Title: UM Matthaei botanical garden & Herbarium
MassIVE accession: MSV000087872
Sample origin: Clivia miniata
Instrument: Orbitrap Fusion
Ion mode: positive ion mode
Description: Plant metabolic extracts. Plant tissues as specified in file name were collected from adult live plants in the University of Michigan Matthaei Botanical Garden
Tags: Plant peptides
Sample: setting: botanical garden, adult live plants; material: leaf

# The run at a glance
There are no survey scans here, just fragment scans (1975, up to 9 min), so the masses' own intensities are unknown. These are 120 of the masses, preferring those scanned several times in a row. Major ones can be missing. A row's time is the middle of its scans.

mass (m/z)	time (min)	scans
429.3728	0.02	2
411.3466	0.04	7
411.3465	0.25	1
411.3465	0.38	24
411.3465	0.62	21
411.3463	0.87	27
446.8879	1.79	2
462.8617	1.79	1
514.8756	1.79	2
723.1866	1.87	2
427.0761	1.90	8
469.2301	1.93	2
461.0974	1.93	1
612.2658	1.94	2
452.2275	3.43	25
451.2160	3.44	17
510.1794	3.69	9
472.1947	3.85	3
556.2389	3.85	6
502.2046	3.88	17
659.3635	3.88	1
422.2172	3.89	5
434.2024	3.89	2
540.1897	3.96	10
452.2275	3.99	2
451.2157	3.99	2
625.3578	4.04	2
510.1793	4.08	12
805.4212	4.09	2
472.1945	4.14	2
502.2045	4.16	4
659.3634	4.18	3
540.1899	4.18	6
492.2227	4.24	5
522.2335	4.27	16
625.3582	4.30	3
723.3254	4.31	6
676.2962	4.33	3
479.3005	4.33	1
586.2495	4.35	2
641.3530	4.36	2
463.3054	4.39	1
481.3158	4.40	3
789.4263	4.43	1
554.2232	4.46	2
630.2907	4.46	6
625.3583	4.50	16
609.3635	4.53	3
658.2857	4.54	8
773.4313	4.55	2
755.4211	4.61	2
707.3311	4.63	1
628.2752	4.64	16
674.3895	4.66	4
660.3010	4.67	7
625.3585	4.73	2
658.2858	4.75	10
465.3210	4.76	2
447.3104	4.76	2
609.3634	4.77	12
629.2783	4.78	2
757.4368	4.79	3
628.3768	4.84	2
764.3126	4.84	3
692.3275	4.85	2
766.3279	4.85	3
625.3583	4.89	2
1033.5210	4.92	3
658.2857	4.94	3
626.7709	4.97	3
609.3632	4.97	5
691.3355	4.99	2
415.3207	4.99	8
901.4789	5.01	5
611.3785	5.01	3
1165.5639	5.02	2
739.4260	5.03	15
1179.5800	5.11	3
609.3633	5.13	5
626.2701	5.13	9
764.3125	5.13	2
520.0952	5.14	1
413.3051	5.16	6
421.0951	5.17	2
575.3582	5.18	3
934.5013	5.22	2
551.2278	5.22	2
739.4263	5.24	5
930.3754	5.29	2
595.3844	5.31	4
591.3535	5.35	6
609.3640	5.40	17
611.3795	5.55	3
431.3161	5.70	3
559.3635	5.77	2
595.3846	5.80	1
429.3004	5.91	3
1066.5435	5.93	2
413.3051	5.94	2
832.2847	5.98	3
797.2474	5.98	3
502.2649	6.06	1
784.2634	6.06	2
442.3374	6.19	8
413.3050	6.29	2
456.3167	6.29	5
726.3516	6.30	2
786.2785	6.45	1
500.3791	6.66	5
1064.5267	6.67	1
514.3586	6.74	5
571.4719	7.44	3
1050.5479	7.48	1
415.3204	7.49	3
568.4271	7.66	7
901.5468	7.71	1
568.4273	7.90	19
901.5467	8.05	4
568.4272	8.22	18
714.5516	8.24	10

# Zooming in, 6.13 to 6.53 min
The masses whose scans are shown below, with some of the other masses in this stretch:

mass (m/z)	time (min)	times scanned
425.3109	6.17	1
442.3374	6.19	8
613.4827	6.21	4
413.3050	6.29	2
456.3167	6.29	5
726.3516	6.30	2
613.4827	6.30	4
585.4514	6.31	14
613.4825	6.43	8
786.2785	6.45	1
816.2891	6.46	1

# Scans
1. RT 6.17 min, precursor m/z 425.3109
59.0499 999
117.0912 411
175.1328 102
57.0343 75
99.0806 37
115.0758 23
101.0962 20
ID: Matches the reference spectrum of PPG (7). Formula C21H44O8, ion [M+H]+, structure CC(O)COC(C)COC(C)COC(C)COC(C)COC(C)COC(C)CO. (Organooxygen compounds).
Fragment ions:
  57.0343 C3H5O+
  59.0499 C3H7O+
  99.0806 C6H11O+
  115.0758 C6H11O2+
  117.0912 C6H13O2+
  175.1328 C9H19O3+

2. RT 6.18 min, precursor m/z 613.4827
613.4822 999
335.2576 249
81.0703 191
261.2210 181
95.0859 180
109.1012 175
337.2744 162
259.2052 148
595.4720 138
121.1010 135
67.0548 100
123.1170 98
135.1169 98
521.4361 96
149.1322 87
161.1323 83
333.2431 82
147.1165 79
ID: Ion formula C39H65O5+; adduct and structure open. Confidence 1.00. Class: Glycerolipids.
Fragment ions:
  67.0548 C5H7+
  81.0703 C6H9+
  95.0859 C7H11+
  109.1012 C8H13+
  121.1010 C9H13+
  123.1170 C9H15+
  135.1169 C10H15+
  147.1165 C11H15+
  149.1322 C11H17+
  161.1323 C12H17+
  259.2052 C18H27O+
  261.2210 C18H29O+
  333.2431 C21H33O3+
  335.2576 C21H35O3+
  337.2744 C21H37O3+
  521.4361 C36H57O2+ (C3H8O3 lost)
  595.4720 C39H63O4+ (H2O lost)
  613.4822 C39H65O5+ (precursor)

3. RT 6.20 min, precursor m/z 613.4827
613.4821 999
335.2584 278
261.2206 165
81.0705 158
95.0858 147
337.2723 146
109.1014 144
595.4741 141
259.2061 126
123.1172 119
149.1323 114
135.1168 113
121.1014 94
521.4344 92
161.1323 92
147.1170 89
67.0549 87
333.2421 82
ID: Ion formula C39H65O5+; adduct and structure open. Confidence 1.00. Class: Glycerolipids.
Fragment ions:
  67.0549 C5H7+
  81.0705 C6H9+
  95.0858 C7H11+
  109.1014 C8H13+
  121.1014 C9H13+
  123.1172 C9H15+
  135.1168 C10H15+
  147.1170 C11H15+
  149.1323 C11H17+
  161.1323 C12H17+
  259.2061 C18H27O+
  261.2206 C18H29O+
  333.2421 C21H33O3+
  335.2584 C21H35O3+
  337.2723 C21H37O3+
  521.4344 C36H57O2+ (C3H8O3 lost)
  595.4741 C39H63O4+ (H2O lost)
  613.4821 C39H65O5+ (precursor)

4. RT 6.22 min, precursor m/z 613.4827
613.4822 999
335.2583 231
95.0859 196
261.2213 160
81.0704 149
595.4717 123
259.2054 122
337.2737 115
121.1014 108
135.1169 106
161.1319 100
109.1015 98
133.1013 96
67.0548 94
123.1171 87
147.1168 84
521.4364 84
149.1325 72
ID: Ion formula C39H65O5+; adduct and structure open. Confidence 1.00. Class: Glycerolipids.
Fragment ions:
  67.0548 C5H7+
  81.0704 C6H9+
  95.0859 C7H11+
  109.1015 C8H13+
  121.1014 C9H13+
  123.1171 C9H15+
  133.1013 C10H13+
  135.1169 C10H15+
  147.1168 C11H15+
  149.1325 C11H17+
  161.1319 C12H17+
  259.2054 C18H27O+
  261.2213 C18H29O+
  335.2583 C21H35O3+
  337.2737 C21H37O3+
  521.4364 C36H57O2+ (C3H8O3 lost)
  595.4717 C39H63O4+ (H2O lost)
  613.4822 C39H65O5+ (precursor)

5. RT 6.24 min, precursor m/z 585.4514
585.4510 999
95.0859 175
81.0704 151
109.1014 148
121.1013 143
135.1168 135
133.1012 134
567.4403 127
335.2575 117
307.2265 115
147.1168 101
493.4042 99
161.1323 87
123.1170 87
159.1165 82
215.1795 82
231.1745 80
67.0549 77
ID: Ion formula C37H61O5+; adduct and structure open. Confidence 0.96.
Fragment ions:
  67.0549 C5H7+
  81.0704 C6H9+
  95.0859 C7H11+
  109.1014 C8H13+
  121.1013 C9H13+
  123.1170 C9H15+
  133.1012 C10H13+
  135.1168 C10H15+
  147.1168 C11H15+
  159.1165 C12H15+
  161.1323 C12H17+
  215.1795 C16H23+
  231.1745 C16H23O+
  307.2265 C19H31O3+
  335.2575 C21H35O3+
  493.4042 C34H53O2+ (C3H8O3 lost)
  567.4403 C37H59O4+ (H2O lost)
  585.4510 C37H61O5+ (precursor)

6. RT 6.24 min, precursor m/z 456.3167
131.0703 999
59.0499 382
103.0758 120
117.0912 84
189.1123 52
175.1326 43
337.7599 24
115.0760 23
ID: Ion C21H46NO9+, likely [M+NH4]+ of C21H42O9; structure open. Confidence 0.99. Class: Organooxygen compounds.
Fragment ions:
  59.0499 C3H7O+
  103.0758 C5H11O2+
  117.0912 C6H13O2+
  131.0703 C6H11O3+
  175.1326 C9H19O3+
  189.1123 C9H17O4+
Possible structures for C21H42O9 [M+NH4]+ (probability):
  CC(O)COC(C)COC(C)COC(C)COC(C)COC(C)COC(C)C(=O)O (in silico) (15%)
  CC(O)COC(C)COC(C)COC(C)COC(C)COC(C)COCCC(=O)O (5%)
  none of these (80%)

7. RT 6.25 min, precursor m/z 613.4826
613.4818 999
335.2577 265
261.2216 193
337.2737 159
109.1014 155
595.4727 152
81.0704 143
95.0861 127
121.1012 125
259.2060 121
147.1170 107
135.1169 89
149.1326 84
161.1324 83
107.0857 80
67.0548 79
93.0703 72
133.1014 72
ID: Ion formula C39H65O5+; adduct and structure open. Confidence 1.00. Class: Glycerolipids.
Fragment ions:
  67.0548 C5H7+
  81.0704 C6H9+
  93.0703 C7H9+
  95.0861 C7H11+
  107.0857 C8H11+
  109.1014 C8H13+
  121.1012 C9H13+
  133.1014 C10H13+
  135.1169 C10H15+
  147.1170 C11H15+
  149.1326 C11H17+
  161.1324 C12H17+
  259.2060 C18H27O+
  261.2216 C18H29O+
  335.2577 C21H35O3+
  337.2737 C21H37O3+
  595.4727 C39H63O4+ (H2O lost)
  613.4818 C39H65O5+ (precursor)

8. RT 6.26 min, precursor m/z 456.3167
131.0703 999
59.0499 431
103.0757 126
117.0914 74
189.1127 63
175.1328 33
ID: Ion C21H46NO9+, likely [M+NH4]+ of C21H42O9; structure open. Confidence 0.99. Class: Organooxygen compounds.
Fragment ions:
  59.0499 C3H7O+
  103.0757 C5H11O2+
  117.0914 C6H13O2+
  131.0703 C6H11O3+
  189.1127 C9H17O4+
Possible structures for C21H42O9 [M+NH4]+ (probability):
  CC(O)COC(C)COC(C)COC(C)COC(C)COC(C)COC(C)C(=O)O (in silico) (15%)
  CC(O)COC(C)COC(C)COC(C)COC(C)COC(C)COCCC(=O)O (5%)
  none of these (80%)

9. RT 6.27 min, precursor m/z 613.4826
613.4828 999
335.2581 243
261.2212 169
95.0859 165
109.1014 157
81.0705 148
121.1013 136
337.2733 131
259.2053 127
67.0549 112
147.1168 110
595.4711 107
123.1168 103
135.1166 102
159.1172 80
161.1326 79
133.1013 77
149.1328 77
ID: Ion formula C39H65O5+; adduct and structure open. Confidence 1.00. Class: Glycerolipids.
Fragment ions:
  67.0549 C5H7+
  81.0705 C6H9+
  95.0859 C7H11+
  109.1014 C8H13+
  121.1013 C9H13+
  123.1168 C9H15+
  133.1013 C10H13+
  135.1166 C10H15+
  147.1168 C11H15+
  149.1328 C11H17+
  159.1172 C12H15+
  161.1326 C12H17+
  259.2053 C18H27O+
  261.2212 C18H29O+
  335.2581 C21H35O3+
  337.2733 C21H37O3+
  595.4711 C39H63O4+ (H2O lost)
  613.4828 C39H65O5+ (precursor)

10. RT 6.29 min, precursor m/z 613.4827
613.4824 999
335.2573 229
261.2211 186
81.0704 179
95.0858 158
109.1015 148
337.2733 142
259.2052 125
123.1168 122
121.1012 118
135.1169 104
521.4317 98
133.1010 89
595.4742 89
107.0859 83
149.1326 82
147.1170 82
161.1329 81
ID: Ion formula C39H65O5+; adduct and structure open. Confidence 1.00. Class: Glycerolipids.
Fragment ions:
  81.0704 C6H9+
  95.0858 C7H11+
  107.0859 C8H11+
  109.1015 C8H13+
  121.1012 C9H13+
  123.1168 C9H15+
  133.1010 C10H13+
  135.1169 C10H15+
  147.1170 C11H15+
  149.1326 C11H17+
  161.1329 C12H17+
  259.2052 C18H27O+
  261.2211 C18H29O+
  335.2573 C21H35O3+
  337.2733 C21H37O3+
  595.4742 C39H63O4+ (H2O lost)
  613.4824 C39H65O5+ (precursor)

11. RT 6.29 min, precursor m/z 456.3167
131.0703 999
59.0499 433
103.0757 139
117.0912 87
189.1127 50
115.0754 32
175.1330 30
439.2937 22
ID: Ion C21H46NO9+, likely [M+NH4]+ of C21H42O9; structure open. Confidence 0.99. Class: Organooxygen compounds.
Fragment ions:
  59.0499 C3H7O+
  103.0757 C5H11O2+
  117.0912 C6H13O2+
  131.0703 C6H11O3+
  189.1127 C9H17O4+
Possible structures for C21H42O9 [M+NH4]+ (probability):
  CC(O)COC(C)COC(C)COC(C)COC(C)COC(C)COC(C)C(=O)O (in silico) (15%)
  CC(O)COC(C)COC(C)COC(C)COC(C)COC(C)COCCC(=O)O (5%)
  none of these (80%)

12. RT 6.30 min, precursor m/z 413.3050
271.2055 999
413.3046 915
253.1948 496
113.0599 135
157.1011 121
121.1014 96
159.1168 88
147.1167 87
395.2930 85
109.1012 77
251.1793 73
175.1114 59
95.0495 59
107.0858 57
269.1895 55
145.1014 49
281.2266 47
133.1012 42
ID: Ion formula C27H41O3+; adduct and structure open. Confidence 0.99. Class: Steroids and steroid derivatives.
Fragment ions:
  95.0495 C6H7O+
  107.0858 C8H11+
  109.1012 C8H13+
  113.0599 C6H9O2+
  121.1014 C9H13+
  133.1012 C10H13+
  145.1014 C11H13+
  147.1167 C11H15+
  157.1011 C12H13+
  159.1168 C12H15+
  175.1114 C12H15O+
  251.1793 C19H23+ (C8H18O3 lost)
  253.1948 C19H25+ (C8H16O3 lost)
  269.1895 C19H25O+ (C8H16O2 lost)
  271.2055 C19H27O+ (C8H14O2 lost)
  281.2266 C21H29+ (C6H12O3 lost)
  395.2930 C27H39O2+ (H2O lost)
  413.3046 C27H41O3+ (precursor)

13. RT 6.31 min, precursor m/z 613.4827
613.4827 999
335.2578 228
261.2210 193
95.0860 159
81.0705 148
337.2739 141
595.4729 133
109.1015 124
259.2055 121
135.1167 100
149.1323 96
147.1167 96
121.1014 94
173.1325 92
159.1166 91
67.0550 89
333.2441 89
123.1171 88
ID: Ion formula C39H65O5+; adduct and structure open. Confidence 1.00. Class: Glycerolipids.
Fragment ions:
  67.0550 C5H7+
  81.0705 C6H9+
  95.0860 C7H11+
  109.1015 C8H13+
  121.1014 C9H13+
  123.1171 C9H15+
  135.1167 C10H15+
  147.1167 C11H15+
  149.1323 C11H17+
  159.1166 C12H15+
  173.1325 C13H17+
  259.2055 C18H27O+
  261.2210 C18H29O+
  333.2441 C21H33O3+
  335.2578 C21H35O3+
  337.2739 C21H37O3+
  595.4729 C39H63O4+ (H2O lost)
  613.4827 C39H65O5+ (precursor)

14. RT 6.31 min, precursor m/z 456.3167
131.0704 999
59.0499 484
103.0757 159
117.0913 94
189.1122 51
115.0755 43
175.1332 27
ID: Ion C21H46NO9+, likely [M+NH4]+ of C21H42O9; structure open. Confidence 0.99. Class: Organooxygen compounds.
Fragment ions:
  59.0499 C3H7O+
  103.0757 C5H11O2+
  115.0755 C6H11O2+
  117.0913 C6H13O2+
  131.0704 C6H11O3+
  189.1122 C9H17O4+
Possible structures for C21H42O9 [M+NH4]+ (probability):
  CC(O)COC(C)COC(C)COC(C)COC(C)COC(C)COC(C)C(=O)O (in silico) (15%)
  CC(O)COC(C)COC(C)COC(C)COC(C)COC(C)COCCC(=O)O (5%)
  none of these (80%)

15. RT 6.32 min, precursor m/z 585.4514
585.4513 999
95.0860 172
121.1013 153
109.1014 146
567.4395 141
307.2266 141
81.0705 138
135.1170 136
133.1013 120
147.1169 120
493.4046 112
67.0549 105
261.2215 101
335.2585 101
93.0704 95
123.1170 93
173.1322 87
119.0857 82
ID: Ion formula C37H61O5+; adduct and structure open. Confidence 0.96.
Fragment ions:
  67.0549 C5H7+
  81.0705 C6H9+
  93.0704 C7H9+
  95.0860 C7H11+
  109.1014 C8H13+
  119.0857 C9H11+
  121.1013 C9H13+
  123.1170 C9H15+
  133.1013 C10H13+
  135.1170 C10H15+
  147.1169 C11H15+
  173.1322 C13H17+
  261.2215 C18H29O+
  307.2266 C19H31O3+
  335.2585 C21H35O3+
  493.4046 C34H53O2+ (C3H8O3 lost)
  567.4395 C37H59O4+ (H2O lost)
  585.4513 C37H61O5+ (precursor)

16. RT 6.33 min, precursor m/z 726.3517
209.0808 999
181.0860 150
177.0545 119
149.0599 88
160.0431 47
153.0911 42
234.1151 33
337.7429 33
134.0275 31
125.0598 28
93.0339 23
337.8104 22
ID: Formula candidates: C36H56NO12S+, score 0.53. Assuming C36H56NO12S+: fragments: 209.0808 C11H13O4+, 181.0860 C10H13O3+, 177.0545 C10H9O3+, 160.0431 C6H10NO2S+, 153.0911 C9H13O2+, 149.0599 C9H9O2+.

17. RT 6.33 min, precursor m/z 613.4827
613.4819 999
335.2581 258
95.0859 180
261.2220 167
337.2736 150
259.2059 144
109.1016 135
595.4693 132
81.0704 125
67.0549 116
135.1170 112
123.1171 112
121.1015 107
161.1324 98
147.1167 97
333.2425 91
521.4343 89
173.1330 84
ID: Ion formula C39H65O5+; adduct and structure open. Confidence 1.00. Class: Glycerolipids.
Fragment ions:
  67.0549 C5H7+
  81.0704 C6H9+
  95.0859 C7H11+
  109.1016 C8H13+
  121.1015 C9H13+
  123.1171 C9H15+
  135.1170 C10H15+
  147.1167 C11H15+
  161.1324 C12H17+
  173.1330 C13H17+
  259.2059 C18H27O+
  261.2220 C18H29O+
  333.2425 C21H33O3+
  335.2581 C21H35O3+
  337.2736 C21H37O3+
  521.4343 C36H57O2+ (C3H8O3 lost)
  595.4693 C39H63O4+ (H2O lost)
  613.4819 C39H65O5+ (precursor)

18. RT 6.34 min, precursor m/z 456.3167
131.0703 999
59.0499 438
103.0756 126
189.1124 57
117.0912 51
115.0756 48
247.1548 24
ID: Ion C21H46NO9+, likely [M+NH4]+ of C21H42O9; structure open. Confidence 0.99. Class: Organooxygen compounds.
Fragment ions:
  59.0499 C3H7O+
  103.0756 C5H11O2+
  115.0756 C6H11O2+
  117.0912 C6H13O2+
  131.0703 C6H11O3+
  189.1124 C9H17O4+
Possible structures for C21H42O9 [M+NH4]+ (probability):
  CC(O)COC(C)COC(C)COC(C)COC(C)COC(C)COC(C)C(=O)O (in silico) (15%)
  CC(O)COC(C)COC(C)COC(C)COC(C)COC(C)COCCC(=O)O (5%)
  none of these (80%)

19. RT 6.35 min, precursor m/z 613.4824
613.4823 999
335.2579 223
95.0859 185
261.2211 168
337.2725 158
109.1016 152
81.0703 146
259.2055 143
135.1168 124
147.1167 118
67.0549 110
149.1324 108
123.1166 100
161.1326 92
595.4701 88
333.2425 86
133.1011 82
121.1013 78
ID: Ion formula C39H65O5+; adduct and structure open. Confidence 1.00. Class: Glycerolipids.
Fragment ions:
  67.0549 C5H7+
  81.0703 C6H9+
  95.0859 C7H11+
  109.1016 C8H13+
  121.1013 C9H13+
  123.1166 C9H15+
  133.1011 C10H13+
  135.1168 C10H15+
  147.1167 C11H15+
  149.1324 C11H17+
  161.1326 C12H17+
  259.2055 C18H27O+
  261.2211 C18H29O+
  333.2425 C21H33O3+
  335.2579 C21H35O3+
  337.2725 C21H37O3+
  595.4701 C39H63O4+ (H2O lost)
  613.4823 C39H65O5+ (precursor)

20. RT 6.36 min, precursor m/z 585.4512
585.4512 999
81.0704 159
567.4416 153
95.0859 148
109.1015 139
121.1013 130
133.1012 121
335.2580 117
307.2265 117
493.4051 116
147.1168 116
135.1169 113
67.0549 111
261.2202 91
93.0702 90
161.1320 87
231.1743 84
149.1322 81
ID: Ion formula C37H61O5+; adduct and structure open. Confidence 0.96.
Fragment ions:
  67.0549 C5H7+
  81.0704 C6H9+
  93.0702 C7H9+
  95.0859 C7H11+
  109.1015 C8H13+
  121.1013 C9H13+
  133.1012 C10H13+
  135.1169 C10H15+
  147.1168 C11H15+
  149.1322 C11H17+
  161.1320 C12H17+
  231.1743 C16H23O+
  261.2202 C18H29O+
  307.2265 C19H31O3+
  335.2580 C21H35O3+
  493.4051 C34H53O2+ (C3H8O3 lost)
  567.4416 C37H59O4+ (H2O lost)
  585.4512 C37H61O5+ (precursor)

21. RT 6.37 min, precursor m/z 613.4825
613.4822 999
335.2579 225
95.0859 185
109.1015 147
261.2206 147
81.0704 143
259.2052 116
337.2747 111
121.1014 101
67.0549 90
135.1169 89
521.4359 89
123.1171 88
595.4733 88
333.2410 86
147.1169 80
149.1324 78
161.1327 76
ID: Ion formula C39H65O5+; adduct and structure open. Confidence 1.00. Class: Glycerolipids.
Fragment ions:
  67.0549 C5H7+
  81.0704 C6H9+
  95.0859 C7H11+
  109.1015 C8H13+
  121.1014 C9H13+
  123.1171 C9H15+
  135.1169 C10H15+
  147.1169 C11H15+
  149.1324 C11H17+
  161.1327 C12H17+
  259.2052 C18H27O+
  261.2206 C18H29O+
  333.2410 C21H33O3+
  335.2579 C21H35O3+
  337.2747 C21H37O3+
  521.4359 C36H57O2+ (C3H8O3 lost)
  595.4733 C39H63O4+ (H2O lost)
  613.4822 C39H65O5+ (precursor)

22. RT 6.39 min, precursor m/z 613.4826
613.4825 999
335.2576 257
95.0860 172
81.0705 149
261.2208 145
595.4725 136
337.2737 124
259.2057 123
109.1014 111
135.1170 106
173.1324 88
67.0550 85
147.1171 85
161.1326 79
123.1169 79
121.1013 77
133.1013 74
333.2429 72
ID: Ion formula C39H65O5+; adduct and structure open. Confidence 1.00. Class: Glycerolipids.
Fragment ions:
  67.0550 C5H7+
  81.0705 C6H9+
  95.0860 C7H11+
  109.1014 C8H13+
  121.1013 C9H13+
  123.1169 C9H15+
  133.1013 C10H13+
  135.1170 C10H15+
  147.1171 C11H15+
  161.1326 C12H17+
  173.1324 C13H17+
  259.2057 C18H27O+
  261.2208 C18H29O+
  333.2429 C21H33O3+
  335.2576 C21H35O3+
  337.2737 C21H37O3+
  595.4725 C39H63O4+ (H2O lost)
  613.4825 C39H65O5+ (precursor)

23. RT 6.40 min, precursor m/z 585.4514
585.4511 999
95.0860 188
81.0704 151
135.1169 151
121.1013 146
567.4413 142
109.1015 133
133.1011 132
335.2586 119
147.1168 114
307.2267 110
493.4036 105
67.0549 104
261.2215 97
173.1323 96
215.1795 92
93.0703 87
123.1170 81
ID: Ion formula C37H61O5+; adduct and structure open. Confidence 0.96.
Fragment ions:
  67.0549 C5H7+
  81.0704 C6H9+
  93.0703 C7H9+
  95.0860 C7H11+
  109.1015 C8H13+
  121.1013 C9H13+
  123.1170 C9H15+
  133.1011 C10H13+
  135.1169 C10H15+
  147.1168 C11H15+
  173.1323 C13H17+
  215.1795 C16H23+
  261.2215 C18H29O+
  307.2267 C19H31O3+
  335.2586 C21H35O3+
  493.4036 C34H53O2+ (C3H8O3 lost)
  567.4413 C37H59O4+ (H2O lost)
  585.4511 C37H61O5+ (precursor)

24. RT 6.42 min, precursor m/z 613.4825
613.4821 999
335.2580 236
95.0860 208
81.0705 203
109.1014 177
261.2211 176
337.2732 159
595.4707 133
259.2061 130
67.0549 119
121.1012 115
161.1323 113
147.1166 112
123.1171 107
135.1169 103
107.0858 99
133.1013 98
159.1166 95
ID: Ion formula C39H65O5+; adduct and structure open. Confidence 1.00. Class: Glycerolipids.
Fragment ions:
  67.0549 C5H7+
  81.0705 C6H9+
  95.0860 C7H11+
  107.0858 C8H11+
  109.1014 C8H13+
  121.1012 C9H13+
  123.1171 C9H15+
  133.1013 C10H13+
  135.1169 C10H15+
  147.1166 C11H15+
  159.1166 C12H15+
  161.1323 C12H17+
  259.2061 C18H27O+
  261.2211 C18H29O+
  335.2580 C21H35O3+
  337.2732 C21H37O3+
  595.4707 C39H63O4+ (H2O lost)
  613.4821 C39H65O5+ (precursor)

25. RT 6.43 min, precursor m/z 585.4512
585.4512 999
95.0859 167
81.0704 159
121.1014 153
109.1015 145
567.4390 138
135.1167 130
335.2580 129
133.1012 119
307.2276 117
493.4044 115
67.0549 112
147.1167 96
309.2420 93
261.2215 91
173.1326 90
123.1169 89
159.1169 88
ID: Ion formula C37H61O5+; adduct and structure open. Confidence 0.96.
Fragment ions:
  67.0549 C5H7+
  81.0704 C6H9+
  95.0859 C7H11+
  109.1015 C8H13+
  121.1014 C9H13+
  123.1169 C9H15+
  133.1012 C10H13+
  135.1167 C10H15+
  147.1167 C11H15+
  159.1169 C12H15+
  173.1326 C13H17+
  261.2215 C18H29O+
  307.2276 C19H31O3+
  309.2420 C19H33O3+
  335.2580 C21H35O3+
  493.4044 C34H53O2+ (C3H8O3 lost)
  567.4390 C37H59O4+ (H2O lost)
  585.4512 C37H61O5+ (precursor)

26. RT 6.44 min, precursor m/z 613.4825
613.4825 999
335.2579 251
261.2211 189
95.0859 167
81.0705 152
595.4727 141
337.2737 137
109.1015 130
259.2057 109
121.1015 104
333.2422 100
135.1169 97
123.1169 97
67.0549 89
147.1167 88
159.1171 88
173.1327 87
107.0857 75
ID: Ion formula C39H65O5+; adduct and structure open. Confidence 1.00. Class: Glycerolipids.
Fragment ions:
  67.0549 C5H7+
  81.0705 C6H9+
  95.0859 C7H11+
  107.0857 C8H11+
  109.1015 C8H13+
  121.1015 C9H13+
  123.1169 C9H15+
  135.1169 C10H15+
  147.1167 C11H15+
  159.1171 C12H15+
  173.1327 C13H17+
  259.2057 C18H27O+
  261.2211 C18H29O+
  333.2422 C21H33O3+
  335.2579 C21H35O3+
  337.2737 C21H37O3+
  595.4727 C39H63O4+ (H2O lost)
  613.4825 C39H65O5+ (precursor)

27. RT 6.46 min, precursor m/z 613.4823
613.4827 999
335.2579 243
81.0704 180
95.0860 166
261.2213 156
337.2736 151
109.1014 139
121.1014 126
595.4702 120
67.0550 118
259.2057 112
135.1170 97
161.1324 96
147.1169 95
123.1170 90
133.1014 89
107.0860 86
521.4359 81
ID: Ion formula C39H65O5+; adduct and structure open. Confidence 1.00. Class: Glycerolipids.
Fragment ions:
  67.0550 C5H7+
  81.0704 C6H9+
  95.0860 C7H11+
  107.0860 C8H11+
  109.1014 C8H13+
  121.1014 C9H13+
  123.1170 C9H15+
  133.1014 C10H13+
  135.1170 C10H15+
  147.1169 C11H15+
  161.1324 C12H17+
  259.2057 C18H27O+
  261.2213 C18H29O+
  335.2579 C21H35O3+
  337.2736 C21H37O3+
  521.4359 C36H57O2+ (C3H8O3 lost)
  595.4702 C39H63O4+ (H2O lost)
  613.4827 C39H65O5+ (precursor)

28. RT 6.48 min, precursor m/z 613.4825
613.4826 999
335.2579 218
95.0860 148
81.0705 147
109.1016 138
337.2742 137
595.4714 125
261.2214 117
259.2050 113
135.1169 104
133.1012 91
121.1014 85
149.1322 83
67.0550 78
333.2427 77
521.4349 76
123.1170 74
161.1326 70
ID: Ion formula C39H65O5+; adduct and structure open. Confidence 1.00. Class: Glycerolipids.
Fragment ions:
  67.0550 C5H7+
  81.0705 C6H9+
  95.0860 C7H11+
  109.1016 C8H13+
  121.1014 C9H13+
  123.1170 C9H15+
  133.1012 C10H13+
  135.1169 C10H15+
  149.1322 C11H17+
  161.1326 C12H17+
  259.2050 C18H27O+
  261.2214 C18H29O+
  333.2427 C21H33O3+
  335.2579 C21H35O3+
  337.2742 C21H37O3+
  521.4349 C36H57O2+ (C3H8O3 lost)
  595.4714 C39H63O4+ (H2O lost)
  613.4826 C39H65O5+ (precursor)

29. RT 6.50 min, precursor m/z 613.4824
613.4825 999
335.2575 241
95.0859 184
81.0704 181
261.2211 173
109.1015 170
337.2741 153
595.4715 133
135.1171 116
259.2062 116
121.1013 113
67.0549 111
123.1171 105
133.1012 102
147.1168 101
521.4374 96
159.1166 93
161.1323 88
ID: Ion formula C39H65O5+; adduct and structure open. Confidence 1.00. Class: Glycerolipids.
Fragment ions:
  67.0549 C5H7+
  81.0704 C6H9+
  95.0859 C7H11+
  109.1015 C8H13+
  121.1013 C9H13+
  123.1171 C9H15+
  133.1012 C10H13+
  135.1171 C10H15+
  147.1168 C11H15+
  159.1166 C12H15+
  161.1323 C12H17+
  259.2062 C18H27O+
  261.2211 C18H29O+
  335.2575 C21H35O3+
  337.2741 C21H37O3+
  521.4374 C36H57O2+ (C3H8O3 lost)
  595.4715 C39H63O4+ (H2O lost)
  613.4825 C39H65O5+ (precursor)

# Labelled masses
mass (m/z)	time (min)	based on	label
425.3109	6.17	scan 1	putatively PPG (7), C21H44O8 [M+H]+, usually a lab contaminant
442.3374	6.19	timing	probably [M+NH4]+ of the molecule that gives 425.3109 (putatively PPG (7)), usually a lab contaminant
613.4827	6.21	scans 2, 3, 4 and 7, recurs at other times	C39H65O5+ (perhaps background, or a peak's tail)
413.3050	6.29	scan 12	C27H41O3+
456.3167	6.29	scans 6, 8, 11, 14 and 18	probably C21H42O9 [M+NH4]+
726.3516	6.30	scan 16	unlabelled
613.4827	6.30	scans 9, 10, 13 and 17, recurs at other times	C39H65O5+ (perhaps background, or a peak's tail)
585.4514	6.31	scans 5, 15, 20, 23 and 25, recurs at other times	C37H61O5+ (perhaps background, or a peak's tail)
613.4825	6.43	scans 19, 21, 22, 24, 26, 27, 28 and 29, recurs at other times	C39H65O5+ (perhaps background, or a peak's tail)
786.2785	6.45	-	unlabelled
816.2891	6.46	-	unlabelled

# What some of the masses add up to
- At 6.17 min, 2 masses probably come from one molecule, putatively PPG (7) (C21H44O8), usually a lab contaminant: 425.3109 [M+H]+ and 442.3374 [M+NH4]+.